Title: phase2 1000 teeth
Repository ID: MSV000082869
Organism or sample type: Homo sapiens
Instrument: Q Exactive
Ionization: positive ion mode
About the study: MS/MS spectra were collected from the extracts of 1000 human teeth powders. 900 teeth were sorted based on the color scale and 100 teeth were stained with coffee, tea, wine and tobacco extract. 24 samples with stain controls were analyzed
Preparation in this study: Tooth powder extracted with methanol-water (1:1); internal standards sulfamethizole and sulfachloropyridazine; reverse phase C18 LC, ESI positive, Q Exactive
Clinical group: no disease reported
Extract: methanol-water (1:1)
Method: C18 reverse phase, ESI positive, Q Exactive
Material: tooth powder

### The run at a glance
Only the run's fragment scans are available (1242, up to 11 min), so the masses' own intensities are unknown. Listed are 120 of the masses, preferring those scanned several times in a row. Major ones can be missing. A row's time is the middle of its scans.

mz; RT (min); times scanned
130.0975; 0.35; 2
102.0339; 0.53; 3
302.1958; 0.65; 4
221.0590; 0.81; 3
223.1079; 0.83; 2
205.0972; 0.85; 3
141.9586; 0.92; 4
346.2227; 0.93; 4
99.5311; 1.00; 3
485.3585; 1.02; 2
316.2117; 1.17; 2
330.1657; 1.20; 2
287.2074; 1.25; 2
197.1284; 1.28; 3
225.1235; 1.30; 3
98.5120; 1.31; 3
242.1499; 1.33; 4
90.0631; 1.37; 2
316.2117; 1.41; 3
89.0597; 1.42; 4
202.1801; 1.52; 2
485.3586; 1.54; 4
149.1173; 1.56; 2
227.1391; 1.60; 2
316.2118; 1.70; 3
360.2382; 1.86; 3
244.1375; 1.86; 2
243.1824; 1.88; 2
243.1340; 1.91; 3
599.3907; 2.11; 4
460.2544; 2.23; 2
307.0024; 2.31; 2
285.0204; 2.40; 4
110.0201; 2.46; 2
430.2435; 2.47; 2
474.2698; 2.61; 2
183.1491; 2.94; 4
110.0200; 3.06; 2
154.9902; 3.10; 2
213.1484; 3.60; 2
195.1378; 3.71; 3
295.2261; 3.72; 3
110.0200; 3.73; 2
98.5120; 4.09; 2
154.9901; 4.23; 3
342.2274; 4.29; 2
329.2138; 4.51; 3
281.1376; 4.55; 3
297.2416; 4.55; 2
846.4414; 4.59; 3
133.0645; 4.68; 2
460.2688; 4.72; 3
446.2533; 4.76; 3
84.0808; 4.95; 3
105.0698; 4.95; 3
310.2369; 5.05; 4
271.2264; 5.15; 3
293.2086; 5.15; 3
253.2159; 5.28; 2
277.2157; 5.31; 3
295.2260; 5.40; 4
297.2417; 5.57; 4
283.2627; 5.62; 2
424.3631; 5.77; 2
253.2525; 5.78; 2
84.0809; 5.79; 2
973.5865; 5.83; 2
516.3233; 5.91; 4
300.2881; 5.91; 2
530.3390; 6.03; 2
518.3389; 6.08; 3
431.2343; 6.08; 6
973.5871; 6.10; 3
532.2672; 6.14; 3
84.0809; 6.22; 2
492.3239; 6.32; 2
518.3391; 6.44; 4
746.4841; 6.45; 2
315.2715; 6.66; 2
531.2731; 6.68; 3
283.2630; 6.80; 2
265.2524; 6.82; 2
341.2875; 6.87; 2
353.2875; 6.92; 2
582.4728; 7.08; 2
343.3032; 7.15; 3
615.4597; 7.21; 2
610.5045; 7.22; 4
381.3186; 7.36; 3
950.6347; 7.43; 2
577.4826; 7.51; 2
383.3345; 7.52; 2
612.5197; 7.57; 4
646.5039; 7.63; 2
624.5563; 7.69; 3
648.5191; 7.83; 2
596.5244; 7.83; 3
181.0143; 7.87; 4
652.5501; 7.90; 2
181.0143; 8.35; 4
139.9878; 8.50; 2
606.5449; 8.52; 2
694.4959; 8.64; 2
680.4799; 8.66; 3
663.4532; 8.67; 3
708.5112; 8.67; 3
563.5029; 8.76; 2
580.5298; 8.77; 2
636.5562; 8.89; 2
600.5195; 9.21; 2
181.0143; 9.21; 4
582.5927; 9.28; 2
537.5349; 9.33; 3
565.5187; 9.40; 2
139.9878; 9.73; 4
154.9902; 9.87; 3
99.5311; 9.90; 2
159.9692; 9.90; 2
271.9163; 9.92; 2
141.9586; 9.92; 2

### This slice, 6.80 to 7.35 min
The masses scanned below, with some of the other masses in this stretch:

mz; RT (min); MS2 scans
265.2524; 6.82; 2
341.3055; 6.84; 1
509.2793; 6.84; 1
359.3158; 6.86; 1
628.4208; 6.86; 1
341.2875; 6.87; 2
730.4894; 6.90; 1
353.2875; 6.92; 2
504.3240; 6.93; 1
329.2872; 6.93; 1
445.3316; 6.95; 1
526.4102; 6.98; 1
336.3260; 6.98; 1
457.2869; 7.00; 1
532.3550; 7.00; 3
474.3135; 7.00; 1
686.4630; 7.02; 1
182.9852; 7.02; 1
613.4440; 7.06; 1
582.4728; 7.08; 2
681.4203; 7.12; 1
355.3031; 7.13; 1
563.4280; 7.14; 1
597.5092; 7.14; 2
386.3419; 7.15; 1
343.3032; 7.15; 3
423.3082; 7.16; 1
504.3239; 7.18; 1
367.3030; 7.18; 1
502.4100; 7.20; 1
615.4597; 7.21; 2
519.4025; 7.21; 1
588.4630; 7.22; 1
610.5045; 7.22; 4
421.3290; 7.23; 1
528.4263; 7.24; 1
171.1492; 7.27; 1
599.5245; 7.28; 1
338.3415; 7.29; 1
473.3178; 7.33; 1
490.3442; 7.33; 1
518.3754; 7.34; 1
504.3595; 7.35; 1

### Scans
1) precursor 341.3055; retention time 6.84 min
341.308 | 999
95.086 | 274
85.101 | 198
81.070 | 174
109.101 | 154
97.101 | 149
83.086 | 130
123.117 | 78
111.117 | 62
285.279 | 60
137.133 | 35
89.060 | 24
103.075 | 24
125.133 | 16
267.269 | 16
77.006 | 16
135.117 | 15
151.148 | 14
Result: Ranked ion formulas (unconfirmed): C21H41O3+ 0.84. Under C21H41O3+: assigned ions: 285.279 C18H37O2+, 267.269 C18H35O+, 151.148 C11H19+, 137.133 C10H17+, 135.117 C10H15+, 125.133 C9H17+, 123.117 C9H15+, 111.117 C8H15+, 109.101 C8H13+, 103.075 C5H11O2+, 97.101 C7H13+, 95.086 C7H11+, 85.101 C6H13+, 83.086 C6H11+, 81.070 C6H9+.

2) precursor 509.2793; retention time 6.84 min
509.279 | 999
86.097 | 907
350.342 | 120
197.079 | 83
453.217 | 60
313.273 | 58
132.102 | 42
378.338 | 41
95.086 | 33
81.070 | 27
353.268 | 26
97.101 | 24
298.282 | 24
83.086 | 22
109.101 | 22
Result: Ranked ion formulas (unconfirmed): C25H41N4O5S+ 0.09. Fragments with one fitting formula: 86.097 C5H12N+. Possible markers: 86.097 (leucine or isoleucine immonium).

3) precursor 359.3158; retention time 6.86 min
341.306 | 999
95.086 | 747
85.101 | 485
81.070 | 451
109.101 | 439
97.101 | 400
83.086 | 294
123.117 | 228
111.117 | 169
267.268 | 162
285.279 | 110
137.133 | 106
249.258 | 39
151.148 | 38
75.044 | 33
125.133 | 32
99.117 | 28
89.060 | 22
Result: [M+H]+ of C21H42O4. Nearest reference: MG 18:0; the fit is partial. Class: monoacylglycerol.
Fragment ions:
  341.306 C21H41O3+ (H2O lost)
  285.279 C18H37O2+ (C3H6O2 lost)
  267.268 C18H35O+ (C3H8O3 lost)
  249.258 C18H33+
  151.148 C11H19+
  137.133 C10H17+
  125.133 C9H17+
  123.117 C9H15+
  111.117 C8H15+
  109.101 C8H13+
  99.117 C7H15+
  97.101 C7H13+
  95.086 C7H11+
  85.101 C6H13+
  83.086 C6H11+
  81.070 C6H9+
  75.044 C3H7O2+

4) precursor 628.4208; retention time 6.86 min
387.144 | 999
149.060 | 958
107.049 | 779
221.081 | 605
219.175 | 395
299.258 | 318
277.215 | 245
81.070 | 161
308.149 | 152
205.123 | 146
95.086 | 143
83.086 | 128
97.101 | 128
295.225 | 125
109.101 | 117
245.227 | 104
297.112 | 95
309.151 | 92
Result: Ion formula probably C37H58NO7+.
Fragment ions:
  387.144 C21H23O7+
  308.149 C16H22NO5+
  299.258 C18H35O3+
  297.112 C18H17O4+
  295.225 C18H31O3+
  277.215 C18H29O2+
  245.227 C18H29+
  221.081 C12H13O4+
  219.175 C15H23O+
  205.123 C13H17O2+
  149.060 C9H9O2+
  109.101 C8H13+
  107.049 C7H7O+
  97.101 C7H13+
  95.086 C7H11+
  83.086 C6H11+
  81.070 C6H9+
Possible structures for C37H54O7 [M+NH4]+ (probability):
  CC(C)(C)c1cc(CCC(=O)OCC(=O)COC(=O)CCc2cc(C(C)(C)C)c(O)c(C(C)(C)C)c2)cc(C(C)(C)C)c1O (in silico): 0.14
  CC(C)(C)c1cc(CCC(=O)OCCC(=O)OC(=O)CCc2cc(C(C)(C)C)c(O)c(C(C)(C)C)c2)cc(C(C)(C)C)c1O (in silico): 0.04
  none of these: 0.82

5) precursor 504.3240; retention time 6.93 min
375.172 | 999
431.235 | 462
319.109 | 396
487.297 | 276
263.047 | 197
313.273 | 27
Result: [M+NH4]+ of C29H43O4P; best candidate, uncertain: CC(C)(C)c1cc2c(c(C(C)(C)C)c1)OP(=O)(O)Oc1c(cc(C(C)(C)C)cc1C(C)(C)C)C2.
Fragment ions:
  487.297 C29H44O4P+ (NH3 lost)
  431.235 C25H36O4P+ (C4H11N lost)
  375.172 C21H28O4P+
  319.109 C17H20O4P+
  263.047 C13H12O4P+
Possible structures for C29H43O4P [M+NH4]+ (probability):
  CC(C)(C)c1cc2c(c(C(C)(C)C)c1)OP(=O)(O)Oc1c(cc(C(C)(C)C)cc1C(C)(C)C)C2: 0.63
  none of these: 0.37

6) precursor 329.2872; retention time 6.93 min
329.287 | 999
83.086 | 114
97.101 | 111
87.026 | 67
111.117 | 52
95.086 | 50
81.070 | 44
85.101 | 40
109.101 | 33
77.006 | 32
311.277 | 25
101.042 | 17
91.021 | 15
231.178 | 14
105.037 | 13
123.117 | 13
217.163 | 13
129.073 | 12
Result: Likely formula C20H40OS ([M+H]+, ion C20H41OS+).
Fragment ions:
  329.287 precursor
  311.277 C20H39S+ (H2O lost)
  231.178 C13H27OS+ (C7H14 lost)
  217.163 C12H25OS+
  129.073 C7H13S+
  123.117 C9H15+
  111.117 C8H15+
  109.101 C8H13+
  105.037 C4H9OS+
  101.042 C5H9S+
  97.101 C7H13+
  95.086 C7H11+
  91.021 C3H7OS+
  87.026 C4H7S+
  85.101 C6H13+
  83.086 C6H11+
  81.070 C6H9+
  77.006 C2H5OS+

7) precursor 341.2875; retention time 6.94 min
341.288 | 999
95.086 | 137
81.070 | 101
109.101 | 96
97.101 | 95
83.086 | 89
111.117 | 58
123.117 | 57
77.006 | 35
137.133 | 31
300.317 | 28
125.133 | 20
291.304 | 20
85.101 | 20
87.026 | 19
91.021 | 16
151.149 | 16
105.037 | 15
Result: Ranked ion formulas (unconfirmed): C21H41OS+ 0.15. Fragments with one fitting formula: 151.149 C11H19+, 137.133 C10H17+, 125.133 C9H17+, 123.117 C9H15+, 111.117 C8H15+, 109.101 C8H13+, 97.101 C7H13+, 95.086 C7H11+, 85.101 C6H13+, 83.086 C6H11+, 81.070 C6H9+.

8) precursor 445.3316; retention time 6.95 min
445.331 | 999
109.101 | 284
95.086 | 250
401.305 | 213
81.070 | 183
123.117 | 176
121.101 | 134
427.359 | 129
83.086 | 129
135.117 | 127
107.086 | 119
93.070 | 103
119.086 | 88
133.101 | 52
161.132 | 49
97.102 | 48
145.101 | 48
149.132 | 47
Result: Precursor ion composition C28H45O4+; no structure assigned.
Fragment ions:
  445.331 precursor
  401.305 C26H41O3+ (C2H4O lost)
  161.132 C12H17+
  149.132 C11H17+
  145.101 C11H13+
  135.117 C10H15+
  133.101 C10H13+
  123.117 C9H15+
  121.101 C9H13+
  119.086 C9H11+
  109.101 C8H13+
  107.086 C8H11+
  97.102 C7H13+
  95.086 C7H11+
  93.070 C7H9+
  83.086 C6H11+
  81.070 C6H9+

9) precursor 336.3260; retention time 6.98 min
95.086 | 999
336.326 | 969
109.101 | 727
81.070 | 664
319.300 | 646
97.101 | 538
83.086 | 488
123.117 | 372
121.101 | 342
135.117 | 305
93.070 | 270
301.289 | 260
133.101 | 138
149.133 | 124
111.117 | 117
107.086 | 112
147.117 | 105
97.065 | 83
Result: Ion formula C22H42NO+; adduct and structure open.
Fragment ions:
  336.326 precursor
  319.300 C22H39O+ (NH3 lost)
  301.289 C22H37+ (H2O + NH3 lost)
  149.133 C11H17+
  147.117 C11H15+
  135.117 C10H15+
  133.101 C10H13+
  123.117 C9H15+
  121.101 C9H13+
  111.117 C8H15+
  109.101 C8H13+
  107.086 C8H11+
  97.101 C7H13+
  97.065 C6H9O+
  95.086 C7H11+
  93.070 C7H9+
  83.086 C6H11+
  81.070 C6H9+

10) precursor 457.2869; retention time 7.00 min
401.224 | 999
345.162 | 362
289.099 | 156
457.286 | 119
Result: Likely formula C28H41O3P ([M+H]+, ion C28H42O3P+).
Fragment ions:
  457.286 precursor
  401.224 C24H34O3P+ (C4H8 lost)
  345.162 C20H26O3P+
  289.099 C16H18O3P+
Possible structures for C28H41O3P [M+H]+ (probability):
  CC(C)(C)c1cc(C(C)(C)C)c2op(O)oc3c(C(C)(C)C)cc(C(C)(C)C)cc3c2c1: 0.27
  none of these: 0.73

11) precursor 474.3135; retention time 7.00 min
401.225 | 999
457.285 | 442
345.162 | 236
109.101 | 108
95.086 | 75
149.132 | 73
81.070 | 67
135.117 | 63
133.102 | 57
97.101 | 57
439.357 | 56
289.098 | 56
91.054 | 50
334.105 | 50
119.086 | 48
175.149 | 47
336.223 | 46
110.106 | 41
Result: Appears at about the same time as scan 10, and together they fit one molecule, C28H41O3P, as [M+H]+ there and [M+NH4]+ here. So this ion is probably C28H45NO3P+.
Fragment ions:
  457.285 C28H42O3P+ (NH3 lost)
  401.225 C24H34O3P+ (C4H11N lost)
  345.162 C20H26O3P+
  289.098 C16H18O3P+
  175.149 C13H19+
  149.132 C11H17+
  135.117 C10H15+
  133.102 C10H13+
  119.086 C9H11+
  109.101 C8H13+
  97.101 C7H13+
  95.086 C7H11+
  91.054 C7H7+
  81.070 C6H9+

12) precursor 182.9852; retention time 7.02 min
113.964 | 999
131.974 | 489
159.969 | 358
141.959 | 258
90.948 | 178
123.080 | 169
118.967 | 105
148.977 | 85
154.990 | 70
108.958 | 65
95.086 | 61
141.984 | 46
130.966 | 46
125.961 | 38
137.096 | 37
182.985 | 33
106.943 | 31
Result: Probably not a sample metabolite as such: iron adduct ion, FeC5H7N2O2+. A better scan would help confirm this.

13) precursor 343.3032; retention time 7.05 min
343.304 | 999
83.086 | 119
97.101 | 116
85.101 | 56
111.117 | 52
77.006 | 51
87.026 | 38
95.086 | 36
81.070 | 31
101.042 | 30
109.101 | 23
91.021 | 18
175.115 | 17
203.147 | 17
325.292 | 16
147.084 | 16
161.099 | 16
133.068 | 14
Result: Ranked ion formulas (unconfirmed): C21H43OS+ 0.29. Precursor loses H2O to 325.292. Fragments with one fitting formula: 111.117 C8H15+, 109.101 C8H13+, 97.101 C7H13+, 95.086 C7H11+, 85.101 C6H13+, 83.086 C6H11+, 81.070 C6H9+.

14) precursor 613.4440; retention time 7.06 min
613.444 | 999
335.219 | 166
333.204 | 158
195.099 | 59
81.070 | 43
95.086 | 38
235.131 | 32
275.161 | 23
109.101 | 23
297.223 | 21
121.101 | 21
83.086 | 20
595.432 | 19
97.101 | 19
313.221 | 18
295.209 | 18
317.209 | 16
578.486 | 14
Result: Ion formula probably C36H62NaO6+. A better scan would help confirm this.
Fragment ions:
  613.444 precursor
  595.432 C36H60NaO5+ (H2O lost)
  335.219 C18H32NaO4+
  333.204 C18H30NaO4+
  317.209 C18H30NaO3+
  275.161 C15H24NaO3+
  235.131 C12H20NaO3+
  195.099 C9H16NaO3+
  121.101 C9H13+
  109.101 C8H13+
  97.101 C7H13+
  95.086 C7H11+
  83.086 C6H11+
  81.070 C6H9+

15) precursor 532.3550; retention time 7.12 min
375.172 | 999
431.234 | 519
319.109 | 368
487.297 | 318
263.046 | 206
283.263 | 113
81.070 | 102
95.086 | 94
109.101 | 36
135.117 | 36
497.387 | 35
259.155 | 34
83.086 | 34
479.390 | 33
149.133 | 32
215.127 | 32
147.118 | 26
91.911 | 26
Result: Ranked ion formulas (unconfirmed): C31H51NO4P+ 0.70. Top candidate: [M+H]+ of C31H50NO4P. Under C31H51NO4P+: assigned ions: 487.297 C29H44O4P+, 431.234 C25H36O4P+, 375.172 C21H28O4P+, 319.109 C17H20O4P+, 263.046 C13H12O4P+, 95.086 C7H11+, 81.070 C6H9+. Precursor loses C2H7N to 487.297.

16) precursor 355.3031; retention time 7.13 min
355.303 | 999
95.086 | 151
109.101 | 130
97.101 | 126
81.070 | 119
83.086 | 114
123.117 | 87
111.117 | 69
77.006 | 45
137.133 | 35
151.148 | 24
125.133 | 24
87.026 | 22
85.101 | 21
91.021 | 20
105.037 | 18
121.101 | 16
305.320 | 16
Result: Ranked ion formulas (unconfirmed): C22H43OS+ 0.20. Fragments with one fitting formula: 151.148 C11H19+, 137.133 C10H17+, 125.133 C9H17+, 123.117 C9H15+, 121.101 C9H13+, 111.117 C8H15+, 109.101 C8H13+, 97.101 C7H13+, 95.086 C7H11+, 85.101 C6H13+, 83.086 C6H11+, 81.070 C6H9+.

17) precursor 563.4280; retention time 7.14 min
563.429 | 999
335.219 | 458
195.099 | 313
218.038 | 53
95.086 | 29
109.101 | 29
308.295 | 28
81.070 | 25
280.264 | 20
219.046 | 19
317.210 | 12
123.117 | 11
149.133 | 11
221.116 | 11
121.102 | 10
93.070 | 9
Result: Fragments with one fitting formula: 109.101 C8H13+, 95.086 C7H11+, 81.070 C6H9+.

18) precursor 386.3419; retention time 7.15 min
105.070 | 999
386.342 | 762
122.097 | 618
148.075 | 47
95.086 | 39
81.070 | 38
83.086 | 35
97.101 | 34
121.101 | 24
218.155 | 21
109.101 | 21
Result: Tentatively the lipid FA 18:1 amide of phenethylamine (C26H43NO, [M+H]+).
Fragment ions:
  386.342 precursor
  148.075 C9H10NO+
  122.097 C8H12N+
  105.070 C8H9+

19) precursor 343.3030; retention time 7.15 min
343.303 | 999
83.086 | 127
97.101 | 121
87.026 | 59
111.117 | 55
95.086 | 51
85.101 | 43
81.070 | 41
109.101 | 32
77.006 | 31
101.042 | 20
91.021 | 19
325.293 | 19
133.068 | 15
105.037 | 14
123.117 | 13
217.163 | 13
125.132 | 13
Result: Ranked ion formulas (unconfirmed): C21H43OS+ 0.47. Precursor loses H2O to 325.293. Fragments with one fitting formula: 125.132 C9H17+, 123.117 C9H15+, 111.117 C8H15+, 109.101 C8H13+, 97.101 C7H13+, 95.086 C7H11+, 85.101 C6H13+, 83.086 C6H11+, 81.070 C6H9+.

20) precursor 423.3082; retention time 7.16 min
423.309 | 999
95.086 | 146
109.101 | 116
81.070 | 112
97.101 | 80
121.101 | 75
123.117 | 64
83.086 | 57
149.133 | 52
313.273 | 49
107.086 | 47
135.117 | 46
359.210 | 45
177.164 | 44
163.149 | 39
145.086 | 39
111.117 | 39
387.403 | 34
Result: Ranked ion formulas (unconfirmed): C25H43O5+ 0.34. Fragments with one fitting formula: 163.149 C12H19+, 149.133 C11H17+, 135.117 C10H15+, 123.117 C9H15+, 121.101 C9H13+, 111.117 C8H15+, 109.101 C8H13+, 107.086 C8H11+, 97.101 C7H13+, 95.086 C7H11+, 83.086 C6H11+, 81.070 C6H9+.

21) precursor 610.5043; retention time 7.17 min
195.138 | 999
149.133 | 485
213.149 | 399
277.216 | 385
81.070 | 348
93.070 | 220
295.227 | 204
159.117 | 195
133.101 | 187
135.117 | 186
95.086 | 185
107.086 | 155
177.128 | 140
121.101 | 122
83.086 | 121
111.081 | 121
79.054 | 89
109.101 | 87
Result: Likely formula C36H64O6 ([M+NH4]+, ion C36H68NO6+).
Fragment ions:
  295.227 C18H31O3+
  277.216 C18H29O2+
  213.149 C12H21O3+
  195.138 C12H19O2+
  177.128 C12H17O+
  159.117 C12H15+
  149.133 C11H17+
  135.117 C10H15+
  133.101 C10H13+
  121.101 C9H13+
  111.081 C7H11O+
  109.101 C8H13+
  107.086 C8H11+
  95.086 C7H11+
  93.070 C7H9+
  83.086 C6H11+
  81.070 C6H9+
  79.054 C6H7+

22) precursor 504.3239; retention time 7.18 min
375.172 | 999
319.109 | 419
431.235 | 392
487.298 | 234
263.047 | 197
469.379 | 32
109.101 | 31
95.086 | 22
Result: [M+NH4]+ of C29H43O4P; best candidate, uncertain: CC(C)(C)c1cc2c(c(C(C)(C)C)c1)OP(=O)(O)Oc1c(cc(C(C)(C)C)cc1C(C)(C)C)C2.
Fragment ions:
  487.298 C29H44O4P+ (NH3 lost)
  431.235 C25H36O4P+ (C4H11N lost)
  375.172 C21H28O4P+
  319.109 C17H20O4P+
  263.047 C13H12O4P+
Possible structures for C29H43O4P [M+NH4]+ (probability):
  CC(C)(C)c1cc2c(c(C(C)(C)C)c1)OP(=O)(O)Oc1c(cc(C(C)(C)C)cc1C(C)(C)C)C2: 0.63
  none of these: 0.37

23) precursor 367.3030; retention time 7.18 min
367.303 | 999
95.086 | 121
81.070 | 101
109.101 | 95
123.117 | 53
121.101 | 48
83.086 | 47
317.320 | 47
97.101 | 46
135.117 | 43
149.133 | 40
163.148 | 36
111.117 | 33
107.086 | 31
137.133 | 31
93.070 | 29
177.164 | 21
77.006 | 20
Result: Ranked ion formulas (unconfirmed): C23H43OS+ 0.48. Fragments with one fitting formula: 163.148 C12H19+, 149.133 C11H17+, 137.133 C10H17+, 135.117 C10H15+, 123.117 C9H15+, 121.101 C9H13+, 111.117 C8H15+, 109.101 C8H13+, 107.086 C8H11+, 97.101 C7H13+, 95.086 C7H11+, 93.070 C7H9+, 83.086 C6H11+, 81.070 C6H9+.

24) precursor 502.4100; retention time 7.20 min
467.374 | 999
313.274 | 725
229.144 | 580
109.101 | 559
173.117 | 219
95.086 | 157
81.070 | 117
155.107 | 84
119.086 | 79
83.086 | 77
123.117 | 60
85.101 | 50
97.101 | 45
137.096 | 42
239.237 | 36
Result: Ion formula probably C28H56NO6+.
Fragment ions:
  467.374 C28H51O5+ (H2O + NH3 lost)
  313.274 C19H37O3+
  229.144 C12H21O4+
  173.117 C9H17O3+
  155.107 C9H15O2+
  137.096 C9H13O+
  123.117 C9H15+
  119.086 C9H11+
  109.101 C8H13+
  97.101 C7H13+
  95.086 C7H11+
  85.101 C6H13+
  83.086 C6H11+
  81.070 C6H9+

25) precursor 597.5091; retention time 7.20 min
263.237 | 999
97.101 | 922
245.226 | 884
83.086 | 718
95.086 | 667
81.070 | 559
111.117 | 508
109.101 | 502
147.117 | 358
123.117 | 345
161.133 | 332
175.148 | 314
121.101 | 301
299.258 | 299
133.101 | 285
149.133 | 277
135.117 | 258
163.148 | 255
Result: Ion formula C36H69O6+; adduct and structure open. Likely class: Fatty Acyls.
Fragment ions:
  299.258 C18H35O3+
  263.237 C18H31O+
  245.226 C18H29+
  175.148 C13H19+
  163.148 C12H19+
  161.133 C12H17+
  149.133 C11H17+
  147.117 C11H15+
  135.117 C10H15+
  133.101 C10H13+
  123.117 C9H15+
  121.101 C9H13+
  111.117 C8H15+
  109.101 C8H13+
  97.101 C7H13+
  95.086 C7H11+
  83.086 C6H11+
  81.070 C6H9+

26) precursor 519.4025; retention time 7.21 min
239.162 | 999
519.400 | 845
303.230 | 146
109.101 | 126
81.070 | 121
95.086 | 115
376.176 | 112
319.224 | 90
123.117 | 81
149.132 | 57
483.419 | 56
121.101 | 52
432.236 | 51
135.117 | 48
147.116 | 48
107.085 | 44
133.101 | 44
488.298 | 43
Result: Ion formula probably C30H56NaO5+. This ion alone may not settle the call.
Fragment ions:
  519.400 precursor
  319.224 C18H32NaO3+
  303.230 C18H32NaO2+
  239.162 C12H24NaO3+
  149.132 C11H17+
  147.116 C11H15+
  135.117 C10H15+
  133.101 C10H13+
  123.117 C9H15+
  121.101 C9H13+
  109.101 C8H13+
  107.085 C8H11+
  95.086 C7H11+
  81.070 C6H9+

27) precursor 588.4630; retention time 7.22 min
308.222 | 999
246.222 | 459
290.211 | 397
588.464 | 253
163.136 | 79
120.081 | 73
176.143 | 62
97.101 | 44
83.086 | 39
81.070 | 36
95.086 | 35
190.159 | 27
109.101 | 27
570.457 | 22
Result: Ion formula probably C36H62NO5+.
Fragment ions:
  588.464 precursor
  308.222 C18H30NO3+
  290.211 C18H28NO2+
  246.222 C17H28N+
  176.143 C12H18N+
  120.081 C8H10N+
  97.101 C7H13+

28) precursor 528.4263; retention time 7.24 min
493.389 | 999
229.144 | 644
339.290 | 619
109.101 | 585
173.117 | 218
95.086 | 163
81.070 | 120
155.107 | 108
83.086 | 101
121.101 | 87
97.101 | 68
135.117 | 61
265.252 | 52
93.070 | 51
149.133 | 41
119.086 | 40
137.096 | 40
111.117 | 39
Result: Likely formula C30H54O6 ([M+NH4]+, ion C30H58NO6+). Likely class: Glycerolipids.
Fragment ions:
  493.389 C30H53O5+ (H2O + NH3 lost)
  339.290 C21H39O3+
  265.252 C18H33O+
  229.144 C12H21O4+
  173.117 C9H17O3+
  155.107 C9H15O2+
  149.133 C11H17+
  135.117 C10H15+
  121.101 C9H13+
  119.086 C9H11+
  109.101 C8H13+
  97.101 C7H13+
  95.086 C7H11+
  93.070 C7H9+
  83.086 C6H11+
  81.070 C6H9+

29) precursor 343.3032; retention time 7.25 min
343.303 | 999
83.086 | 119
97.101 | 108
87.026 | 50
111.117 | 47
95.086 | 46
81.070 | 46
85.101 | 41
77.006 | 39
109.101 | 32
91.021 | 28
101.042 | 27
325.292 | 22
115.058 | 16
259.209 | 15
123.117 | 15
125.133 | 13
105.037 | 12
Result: Ranked ion formulas (unconfirmed): C21H43OS+ 0.29. Precursor loses H2O to 325.292. Fragments with one fitting formula: 125.133 C9H17+, 123.117 C9H15+, 111.117 C8H15+, 109.101 C8H13+, 97.101 C7H13+, 95.086 C7H11+, 85.101 C6H13+, 83.086 C6H11+, 81.070 C6H9+.

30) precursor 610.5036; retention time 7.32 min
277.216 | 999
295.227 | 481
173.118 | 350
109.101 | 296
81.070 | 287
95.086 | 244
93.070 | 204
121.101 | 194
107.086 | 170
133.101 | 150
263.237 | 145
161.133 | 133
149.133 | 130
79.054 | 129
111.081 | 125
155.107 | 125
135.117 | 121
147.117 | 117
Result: Likely formula C36H64O6 ([M+NH4]+, ion C36H68NO6+). Likely class: Fatty Acyls.
Fragment ions:
  295.227 C18H31O3+
  277.216 C18H29O2+
  263.237 C18H31O+
  173.118 C9H17O3+
  161.133 C12H17+
  155.107 C9H15O2+
  149.133 C11H17+
  147.117 C11H15+
  135.117 C10H15+
  133.101 C10H13+
  121.101 C9H13+
  111.081 C7H11O+
  109.101 C8H13+
  107.086 C8H11+
  95.086 C7H11+
  93.070 C7H9+
  81.070 C6H9+
  79.054 C6H7+

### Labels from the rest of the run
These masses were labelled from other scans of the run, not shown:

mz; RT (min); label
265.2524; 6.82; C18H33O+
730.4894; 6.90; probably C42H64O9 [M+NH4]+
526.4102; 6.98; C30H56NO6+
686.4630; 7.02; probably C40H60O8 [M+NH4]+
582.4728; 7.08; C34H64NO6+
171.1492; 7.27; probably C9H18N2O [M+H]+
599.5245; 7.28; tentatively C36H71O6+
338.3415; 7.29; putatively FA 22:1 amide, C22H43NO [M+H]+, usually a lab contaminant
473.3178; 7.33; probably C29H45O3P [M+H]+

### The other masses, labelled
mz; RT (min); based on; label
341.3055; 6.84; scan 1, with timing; probably [M+H-H2O]+ of the molecule that gives 359.3158 (tentatively MG 18:0 or an isomer)
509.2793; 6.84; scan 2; unknown
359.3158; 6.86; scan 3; tentatively MG 18:0 or an isomer, C21H42O4 [M+H]+
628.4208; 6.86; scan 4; tentatively C37H58NO7+
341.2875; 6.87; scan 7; unknown
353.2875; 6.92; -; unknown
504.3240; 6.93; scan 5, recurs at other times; tentatively CC(C)(C)c1cc2c(c(C(C)(C)C)c1)OP(=O)(O)Oc1c(cc(C(C)(C)C)cc1C(C)(C)C)C2, C29H43O4P [M+NH4]+, usually a lab contaminant (perhaps background, or a peak's tail)
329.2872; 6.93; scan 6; probably C20H40OS [M+H]+
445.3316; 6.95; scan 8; C28H45O4+
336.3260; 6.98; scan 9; C22H42NO+
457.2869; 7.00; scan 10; probably C28H41O3P [M+H]+
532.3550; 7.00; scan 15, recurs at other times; unknown (perhaps background, or a peak's tail)
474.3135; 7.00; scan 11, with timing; probably [M+NH4]+ of the molecule that gives 457.2869 (C28H41O3P)
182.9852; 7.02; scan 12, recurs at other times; probably an iron adduct ion (perhaps background, or a peak's tail)
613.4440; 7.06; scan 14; tentatively C36H62NaO6+
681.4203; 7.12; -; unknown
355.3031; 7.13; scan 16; unknown
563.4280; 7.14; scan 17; unknown
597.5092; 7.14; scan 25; C36H69O6+
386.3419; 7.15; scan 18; tentatively FA 18:1 amide of phenethylamine, C26H43NO [M+H]+
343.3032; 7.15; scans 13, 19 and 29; unknown
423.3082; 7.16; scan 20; unknown
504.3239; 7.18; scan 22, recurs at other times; tentatively CC(C)(C)c1cc2c(c(C(C)(C)C)c1)OP(=O)(O)Oc1c(cc(C(C)(C)C)cc1C(C)(C)C)C2, C29H43O4P [M+NH4]+, usually a lab contaminant (perhaps background, or a peak's tail)
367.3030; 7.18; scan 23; unknown
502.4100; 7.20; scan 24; tentatively C28H56NO6+
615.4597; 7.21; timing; probably [M+Na]+ of the molecule that gives 610.5045 (C36H64O6)
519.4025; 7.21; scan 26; tentatively C30H56NaO5+
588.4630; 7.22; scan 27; tentatively C36H62NO5+
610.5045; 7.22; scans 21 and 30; probably C36H64O6 [M+NH4]+
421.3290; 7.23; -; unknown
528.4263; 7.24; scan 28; probably C30H54O6 [M+NH4]+
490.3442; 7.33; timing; probably [M+NH4]+ of the molecule that gives 473.3178 (C29H45O3P)
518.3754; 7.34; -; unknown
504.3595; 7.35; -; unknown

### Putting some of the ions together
- At 6.86 min, 2 masses probably come from one molecule, tentatively MG 18:0 or an isomer (C21H42O4): 359.3158 [M+H]+ and 341.3055 [M+H-H2O]+.
- At 7.00 min, 2 masses probably come from one molecule, C28H41O3P: 457.2869 [M+H]+ and 474.3135 [M+NH4]+.
- At 7.22 min, 2 masses probably come from one molecule, C36H64O6: 610.5045 [M+NH4]+ and 615.4597 [M+Na]+.
- At 7.33 min, 2 masses probably come from one molecule, C29H45O3P: 473.3178 [M+H]+ and 490.3442 [M+NH4]+.